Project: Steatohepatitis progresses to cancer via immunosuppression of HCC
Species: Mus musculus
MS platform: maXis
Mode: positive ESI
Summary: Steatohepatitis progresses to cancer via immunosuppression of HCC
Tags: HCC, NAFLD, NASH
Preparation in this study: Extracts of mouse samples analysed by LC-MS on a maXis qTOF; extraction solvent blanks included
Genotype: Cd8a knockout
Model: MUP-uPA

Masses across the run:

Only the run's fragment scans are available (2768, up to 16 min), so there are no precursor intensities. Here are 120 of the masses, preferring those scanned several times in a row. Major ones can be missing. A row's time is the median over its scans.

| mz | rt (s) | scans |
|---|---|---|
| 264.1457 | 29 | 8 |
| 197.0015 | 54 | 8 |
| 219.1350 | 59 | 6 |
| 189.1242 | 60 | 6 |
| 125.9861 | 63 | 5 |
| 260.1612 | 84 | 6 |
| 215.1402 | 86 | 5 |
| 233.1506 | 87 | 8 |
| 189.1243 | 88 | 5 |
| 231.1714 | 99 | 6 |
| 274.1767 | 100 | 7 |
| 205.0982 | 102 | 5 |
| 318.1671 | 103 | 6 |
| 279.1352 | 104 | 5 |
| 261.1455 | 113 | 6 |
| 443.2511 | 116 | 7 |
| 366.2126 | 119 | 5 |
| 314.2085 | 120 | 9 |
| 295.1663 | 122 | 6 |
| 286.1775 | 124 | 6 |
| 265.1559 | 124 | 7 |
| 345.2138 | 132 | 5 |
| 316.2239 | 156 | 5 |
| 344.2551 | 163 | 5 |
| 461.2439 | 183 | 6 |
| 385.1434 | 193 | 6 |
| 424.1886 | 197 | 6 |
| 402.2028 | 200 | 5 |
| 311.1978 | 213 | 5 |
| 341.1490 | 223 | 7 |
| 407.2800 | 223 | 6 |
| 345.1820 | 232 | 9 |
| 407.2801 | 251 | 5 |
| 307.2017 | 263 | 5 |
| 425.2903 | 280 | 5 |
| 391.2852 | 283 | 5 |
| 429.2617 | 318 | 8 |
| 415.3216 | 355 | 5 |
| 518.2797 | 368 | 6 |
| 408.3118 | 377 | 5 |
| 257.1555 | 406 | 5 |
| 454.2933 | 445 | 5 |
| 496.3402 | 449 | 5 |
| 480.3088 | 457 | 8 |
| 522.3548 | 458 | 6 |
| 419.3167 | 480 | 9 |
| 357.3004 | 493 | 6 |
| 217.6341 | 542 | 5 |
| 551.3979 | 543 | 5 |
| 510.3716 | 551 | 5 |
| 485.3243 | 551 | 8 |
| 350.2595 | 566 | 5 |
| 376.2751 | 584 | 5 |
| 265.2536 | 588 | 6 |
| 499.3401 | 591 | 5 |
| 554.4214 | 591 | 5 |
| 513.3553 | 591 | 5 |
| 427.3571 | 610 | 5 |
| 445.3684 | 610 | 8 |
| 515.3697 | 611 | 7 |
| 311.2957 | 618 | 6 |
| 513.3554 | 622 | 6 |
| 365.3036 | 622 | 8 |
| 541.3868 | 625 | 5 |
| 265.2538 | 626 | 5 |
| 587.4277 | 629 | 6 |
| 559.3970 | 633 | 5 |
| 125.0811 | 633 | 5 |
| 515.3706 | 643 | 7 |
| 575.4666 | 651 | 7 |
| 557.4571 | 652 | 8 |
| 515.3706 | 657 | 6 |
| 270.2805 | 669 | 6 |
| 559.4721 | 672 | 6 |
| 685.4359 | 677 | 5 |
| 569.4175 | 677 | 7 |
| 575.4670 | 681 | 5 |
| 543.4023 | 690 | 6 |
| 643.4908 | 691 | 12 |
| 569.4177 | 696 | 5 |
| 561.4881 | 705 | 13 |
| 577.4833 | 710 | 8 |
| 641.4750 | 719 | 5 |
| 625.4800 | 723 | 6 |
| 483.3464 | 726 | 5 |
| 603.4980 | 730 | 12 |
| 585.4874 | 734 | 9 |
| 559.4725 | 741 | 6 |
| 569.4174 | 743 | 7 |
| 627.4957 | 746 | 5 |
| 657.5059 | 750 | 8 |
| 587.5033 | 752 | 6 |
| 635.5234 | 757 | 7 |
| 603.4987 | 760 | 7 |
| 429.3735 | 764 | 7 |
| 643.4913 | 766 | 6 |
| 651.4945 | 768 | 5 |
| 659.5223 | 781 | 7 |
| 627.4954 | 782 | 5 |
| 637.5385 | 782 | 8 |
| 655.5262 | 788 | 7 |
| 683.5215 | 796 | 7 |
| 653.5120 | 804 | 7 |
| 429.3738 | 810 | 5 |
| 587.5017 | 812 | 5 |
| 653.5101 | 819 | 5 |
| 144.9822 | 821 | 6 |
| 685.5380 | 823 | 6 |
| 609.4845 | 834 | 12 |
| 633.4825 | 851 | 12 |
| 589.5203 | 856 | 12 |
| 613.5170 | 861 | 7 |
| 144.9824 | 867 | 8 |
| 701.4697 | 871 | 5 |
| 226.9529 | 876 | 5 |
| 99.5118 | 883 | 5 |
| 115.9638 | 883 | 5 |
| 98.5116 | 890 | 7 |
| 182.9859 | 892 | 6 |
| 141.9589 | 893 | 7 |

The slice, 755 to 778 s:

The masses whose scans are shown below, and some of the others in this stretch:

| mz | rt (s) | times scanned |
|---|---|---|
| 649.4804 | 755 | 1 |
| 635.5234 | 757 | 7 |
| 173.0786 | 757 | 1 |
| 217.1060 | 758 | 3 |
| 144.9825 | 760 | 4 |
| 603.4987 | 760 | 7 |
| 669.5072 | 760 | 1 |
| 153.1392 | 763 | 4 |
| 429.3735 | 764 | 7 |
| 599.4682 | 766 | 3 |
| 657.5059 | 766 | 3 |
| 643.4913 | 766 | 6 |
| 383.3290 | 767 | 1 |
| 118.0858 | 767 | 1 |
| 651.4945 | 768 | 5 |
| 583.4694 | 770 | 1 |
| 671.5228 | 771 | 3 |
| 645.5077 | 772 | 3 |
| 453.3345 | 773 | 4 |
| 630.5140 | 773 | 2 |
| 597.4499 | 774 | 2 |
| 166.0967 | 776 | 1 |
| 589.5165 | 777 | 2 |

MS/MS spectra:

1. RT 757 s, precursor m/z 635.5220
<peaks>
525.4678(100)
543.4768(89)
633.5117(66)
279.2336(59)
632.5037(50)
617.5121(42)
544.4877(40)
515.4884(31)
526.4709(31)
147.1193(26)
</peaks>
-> Best ion formula, uncertain: C39H71O6+. A better scan would help confirm this. Estimated probability 0.89.
Peaks:
- 279.2336 C18H31O2+
- 525.4678 C36H61O2+
- 543.4768 C36H63O3+ loss of C3H8O3
- 617.5121 C39H69O5+ loss of H2O

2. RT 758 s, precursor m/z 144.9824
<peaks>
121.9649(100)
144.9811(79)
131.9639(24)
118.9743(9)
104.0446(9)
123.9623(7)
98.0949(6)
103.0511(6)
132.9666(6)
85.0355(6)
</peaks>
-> Reads as inorganic or metal-containing ion. Estimated probability 0.80.

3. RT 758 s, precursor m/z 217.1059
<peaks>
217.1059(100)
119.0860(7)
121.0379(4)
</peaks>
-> Reads as inorganic or metal-containing ion. A better scan would help confirm this. Estimated probability 0.76.

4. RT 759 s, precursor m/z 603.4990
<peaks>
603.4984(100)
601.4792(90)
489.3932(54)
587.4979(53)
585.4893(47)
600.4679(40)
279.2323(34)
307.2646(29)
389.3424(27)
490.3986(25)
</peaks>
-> Best ion formula, uncertain: C38H67O5+. Estimated probability 0.84.
Peaks:
- 279.2323 C18H31O2+
- 307.2646 C20H35O2+
- 389.3424 C26H45O2+
- 489.3932 C31H53O4+ loss of C7H14O
- 585.4893 C38H65O4+ loss of H2O
- 603.4984 C38H67O5+ (precursor)

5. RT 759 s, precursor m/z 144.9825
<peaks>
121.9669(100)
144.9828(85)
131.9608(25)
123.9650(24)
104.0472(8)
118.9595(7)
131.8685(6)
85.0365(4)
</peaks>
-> Reads as inorganic or metal-containing ion. Estimated probability 0.80.

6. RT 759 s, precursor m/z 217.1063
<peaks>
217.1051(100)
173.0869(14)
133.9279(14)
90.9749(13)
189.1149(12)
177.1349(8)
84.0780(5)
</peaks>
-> Reads as inorganic or metal-containing ion. A better scan would help confirm this. Estimated probability 0.76.

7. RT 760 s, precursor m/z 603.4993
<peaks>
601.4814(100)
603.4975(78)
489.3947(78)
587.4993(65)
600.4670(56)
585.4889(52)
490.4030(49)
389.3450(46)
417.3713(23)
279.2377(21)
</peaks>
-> Best ion formula, uncertain: C38H67O5+. A better scan would help confirm this. Estimated probability 0.82.
Peaks:
- 389.3450 C26H45O2+
- 417.3713 C28H49O2+ loss of C10H18O3
- 489.3947 C31H53O4+ loss of C7H14O
- 585.4889 C38H65O4+ loss of H2O
- 603.4975 C38H67O5+ (precursor)

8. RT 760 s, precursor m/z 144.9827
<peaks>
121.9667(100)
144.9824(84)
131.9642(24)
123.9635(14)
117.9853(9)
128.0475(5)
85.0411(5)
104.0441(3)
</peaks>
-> Reads as inorganic or metal-containing ion. Estimated probability 0.80.

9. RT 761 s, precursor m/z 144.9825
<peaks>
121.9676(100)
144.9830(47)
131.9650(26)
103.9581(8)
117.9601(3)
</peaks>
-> Likely chromium adduct ion: CrC2H7NO3+. Estimated probability 0.86.

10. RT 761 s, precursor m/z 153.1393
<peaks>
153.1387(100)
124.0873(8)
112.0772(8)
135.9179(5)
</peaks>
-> Best ion formula, uncertain: C9H17N2+.

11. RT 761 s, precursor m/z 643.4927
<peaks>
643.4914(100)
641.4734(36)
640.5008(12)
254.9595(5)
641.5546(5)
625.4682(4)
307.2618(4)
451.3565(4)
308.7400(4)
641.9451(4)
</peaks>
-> Best ion formula, uncertain: C38H68NaO6+. A better scan would help confirm this.

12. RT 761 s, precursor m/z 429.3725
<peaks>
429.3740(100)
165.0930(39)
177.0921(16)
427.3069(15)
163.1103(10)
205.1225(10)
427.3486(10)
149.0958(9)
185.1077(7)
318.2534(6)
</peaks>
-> Best ion formula, uncertain: C29H49O2+.

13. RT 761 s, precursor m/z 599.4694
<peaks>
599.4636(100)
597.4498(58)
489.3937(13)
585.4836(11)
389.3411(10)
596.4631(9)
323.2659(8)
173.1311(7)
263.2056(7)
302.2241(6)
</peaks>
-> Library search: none. Formula: undetermined.

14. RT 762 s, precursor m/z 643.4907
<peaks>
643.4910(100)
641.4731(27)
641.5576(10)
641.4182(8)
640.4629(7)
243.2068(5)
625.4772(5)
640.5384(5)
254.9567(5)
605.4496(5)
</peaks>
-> Best ion formula, uncertain: C38H68NaO6+. A better scan would help confirm this.

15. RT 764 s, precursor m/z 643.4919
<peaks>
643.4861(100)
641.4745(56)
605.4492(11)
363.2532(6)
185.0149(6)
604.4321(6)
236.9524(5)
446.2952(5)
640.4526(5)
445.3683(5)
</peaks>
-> Best ion formula, uncertain: C38H68NaO6+. A better scan would help confirm this.

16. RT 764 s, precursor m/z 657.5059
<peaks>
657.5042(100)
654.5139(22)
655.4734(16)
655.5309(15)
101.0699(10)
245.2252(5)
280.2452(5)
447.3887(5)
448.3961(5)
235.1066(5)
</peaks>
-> Best ion formula, uncertain: C39H70NaO6+. A better scan would help confirm this.

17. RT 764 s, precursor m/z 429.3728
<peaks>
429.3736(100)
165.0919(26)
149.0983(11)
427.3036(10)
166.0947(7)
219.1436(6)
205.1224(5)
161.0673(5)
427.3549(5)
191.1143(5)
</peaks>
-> Best ion formula, uncertain: C29H49O2+.

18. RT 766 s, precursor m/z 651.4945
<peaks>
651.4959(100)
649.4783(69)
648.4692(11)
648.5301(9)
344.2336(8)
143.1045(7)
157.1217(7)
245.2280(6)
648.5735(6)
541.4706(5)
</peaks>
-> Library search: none. Candidate ion formulas, none certain: C37H67N2O7+ 0.11.

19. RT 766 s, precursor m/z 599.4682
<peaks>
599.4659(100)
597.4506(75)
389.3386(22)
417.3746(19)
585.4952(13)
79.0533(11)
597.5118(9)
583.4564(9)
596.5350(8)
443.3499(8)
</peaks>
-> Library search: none. Formula: undetermined.

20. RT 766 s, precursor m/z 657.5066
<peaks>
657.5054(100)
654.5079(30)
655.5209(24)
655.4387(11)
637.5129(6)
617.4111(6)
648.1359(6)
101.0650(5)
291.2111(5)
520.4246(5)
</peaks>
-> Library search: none. Formula: undetermined.

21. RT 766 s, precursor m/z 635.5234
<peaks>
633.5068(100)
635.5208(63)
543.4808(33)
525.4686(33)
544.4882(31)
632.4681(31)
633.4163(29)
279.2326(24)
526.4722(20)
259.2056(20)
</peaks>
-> Best ion formula, uncertain: C39H71O6+. A better scan would help confirm this.

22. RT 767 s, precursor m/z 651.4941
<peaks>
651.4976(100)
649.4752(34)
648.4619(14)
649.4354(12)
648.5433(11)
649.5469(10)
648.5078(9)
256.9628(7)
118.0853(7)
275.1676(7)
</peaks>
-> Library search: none. Formula: undetermined. Fragments with one fitting formula: 118.0853 C5H12NO2+.

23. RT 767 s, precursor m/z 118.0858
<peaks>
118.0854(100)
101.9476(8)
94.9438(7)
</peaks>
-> Best ion formula, uncertain: C5H12NO2+. A better scan would help confirm this.

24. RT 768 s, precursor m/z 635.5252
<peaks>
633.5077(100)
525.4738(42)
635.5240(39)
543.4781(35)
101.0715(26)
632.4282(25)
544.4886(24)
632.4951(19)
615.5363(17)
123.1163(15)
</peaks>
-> Best ion formula, uncertain: C39H71O6+. A better scan would help confirm this.

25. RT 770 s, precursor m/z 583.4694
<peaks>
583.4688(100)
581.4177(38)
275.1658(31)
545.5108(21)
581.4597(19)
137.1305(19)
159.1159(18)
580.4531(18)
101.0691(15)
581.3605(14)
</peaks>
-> Best ion formula, uncertain: C38H63O4+. A better scan would help confirm this.

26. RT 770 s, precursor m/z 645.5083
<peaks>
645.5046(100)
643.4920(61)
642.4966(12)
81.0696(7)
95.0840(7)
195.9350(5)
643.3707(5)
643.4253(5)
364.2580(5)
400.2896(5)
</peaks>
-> Best ion formula, uncertain: C40H69O6+. A better scan would help confirm this.

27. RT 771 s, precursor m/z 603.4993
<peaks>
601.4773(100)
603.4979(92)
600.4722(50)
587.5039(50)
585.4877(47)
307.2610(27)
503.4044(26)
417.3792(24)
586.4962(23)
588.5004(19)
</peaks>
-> Best ion formula, uncertain: C38H67O5+.

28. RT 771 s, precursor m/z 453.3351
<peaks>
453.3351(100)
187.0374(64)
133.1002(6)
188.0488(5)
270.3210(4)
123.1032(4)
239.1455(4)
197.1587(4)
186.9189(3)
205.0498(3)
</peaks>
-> Best ion formula, uncertain: C30H45O3+. A better scan would help confirm this.

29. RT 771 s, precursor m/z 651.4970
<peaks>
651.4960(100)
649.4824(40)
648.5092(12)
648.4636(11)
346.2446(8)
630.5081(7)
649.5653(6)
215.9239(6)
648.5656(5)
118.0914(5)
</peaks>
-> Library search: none. Formula: undetermined.

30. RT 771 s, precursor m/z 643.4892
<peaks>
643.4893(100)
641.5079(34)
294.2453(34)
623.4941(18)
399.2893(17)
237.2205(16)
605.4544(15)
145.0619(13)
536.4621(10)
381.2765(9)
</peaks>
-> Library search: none. Formula: undetermined.

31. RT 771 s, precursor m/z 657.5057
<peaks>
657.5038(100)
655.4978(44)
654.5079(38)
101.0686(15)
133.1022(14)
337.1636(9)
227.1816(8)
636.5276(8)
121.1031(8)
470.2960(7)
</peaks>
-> Best ion formula, uncertain: C39H70NaO6+. Another ion of the same compound would help confirm this.

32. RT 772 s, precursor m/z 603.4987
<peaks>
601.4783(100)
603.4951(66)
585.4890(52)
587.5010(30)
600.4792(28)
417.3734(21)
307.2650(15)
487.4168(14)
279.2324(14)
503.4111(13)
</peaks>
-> Best ion formula, uncertain: C38H67O5+. A better scan would help confirm this.

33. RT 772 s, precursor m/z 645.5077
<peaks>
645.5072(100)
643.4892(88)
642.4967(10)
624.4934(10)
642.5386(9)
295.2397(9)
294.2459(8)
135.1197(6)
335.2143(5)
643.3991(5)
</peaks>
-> Best ion formula, uncertain: C40H69O6+. A better scan would help confirm this.

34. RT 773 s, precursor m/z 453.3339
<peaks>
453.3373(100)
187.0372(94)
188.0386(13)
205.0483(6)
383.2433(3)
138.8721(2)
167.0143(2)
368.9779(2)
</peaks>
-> Best ion formula, uncertain: C28H46NaO3+. Estimated probability 0.58.
Chance of each structure for C28H46O3 [M+Na]+:
- Cc1c(O)cc2c(c1C=O)OC(C)(CCCC(C)CCCC(C)CCCC(C)C)CC2 (11%)
- Cc1cc(O)c(C=O)c2c1OC(C)(CCCC(C)CCCC(C)CCCC(C)C)CC2 (10%)
- CC(=O)c1c(O)ccc2c1OC(C)(CCCC(C)CCCC(C)CCCC(C)C)CC2 (6%)
- CC(=O)c1cc2c(cc1O)OC(C)(CCCC(C)CCCC(C)CCCC(C)C)CC2 (4%)
- other (69%)
Peaks:
- 187.0372 C9H8NaO3+
- 453.3373 C28H46NaO3+ (precursor)

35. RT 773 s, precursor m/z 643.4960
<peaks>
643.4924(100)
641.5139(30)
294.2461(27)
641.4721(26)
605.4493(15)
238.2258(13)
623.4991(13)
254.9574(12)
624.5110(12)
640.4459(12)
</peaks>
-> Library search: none. Formula: undetermined.

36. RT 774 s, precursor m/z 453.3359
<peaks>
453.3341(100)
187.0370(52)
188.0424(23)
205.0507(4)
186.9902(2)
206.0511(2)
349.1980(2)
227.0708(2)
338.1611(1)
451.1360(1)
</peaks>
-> Best ion formula, uncertain: C30H45O3+. A better scan would help confirm this.

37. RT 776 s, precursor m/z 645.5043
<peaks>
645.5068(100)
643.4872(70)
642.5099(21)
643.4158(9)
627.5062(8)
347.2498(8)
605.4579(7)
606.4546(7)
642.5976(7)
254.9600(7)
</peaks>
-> Best ion formula, uncertain: C40H69O6+. A better scan would help confirm this.

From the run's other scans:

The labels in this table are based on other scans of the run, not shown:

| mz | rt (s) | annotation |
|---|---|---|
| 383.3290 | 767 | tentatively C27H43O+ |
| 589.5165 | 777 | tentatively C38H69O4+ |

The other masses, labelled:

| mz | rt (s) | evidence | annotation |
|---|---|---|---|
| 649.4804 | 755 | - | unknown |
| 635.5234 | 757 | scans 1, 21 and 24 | tentatively C39H71O6+ |
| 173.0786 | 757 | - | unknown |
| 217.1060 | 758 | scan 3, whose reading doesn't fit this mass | unknown |
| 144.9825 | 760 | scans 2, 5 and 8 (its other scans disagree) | probably an inorganic or metal-containing ion |
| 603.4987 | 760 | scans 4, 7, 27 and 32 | tentatively C38H67O5+ |
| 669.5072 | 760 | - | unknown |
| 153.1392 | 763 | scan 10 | tentatively C9H17N2+ |
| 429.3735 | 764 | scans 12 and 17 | tentatively C29H49O2+ |
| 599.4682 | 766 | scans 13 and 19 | unknown |
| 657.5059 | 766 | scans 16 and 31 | tentatively C39H70NaO6+ |
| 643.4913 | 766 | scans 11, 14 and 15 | tentatively C38H68NaO6+ |
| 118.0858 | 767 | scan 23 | tentatively C5H12NO2+ |
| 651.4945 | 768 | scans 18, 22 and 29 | unknown |
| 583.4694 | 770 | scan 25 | tentatively C38H63O4+ |
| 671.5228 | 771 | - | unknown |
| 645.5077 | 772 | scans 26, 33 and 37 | tentatively C40H69O6+ |
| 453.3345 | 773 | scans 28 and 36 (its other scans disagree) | tentatively C30H45O3+ |
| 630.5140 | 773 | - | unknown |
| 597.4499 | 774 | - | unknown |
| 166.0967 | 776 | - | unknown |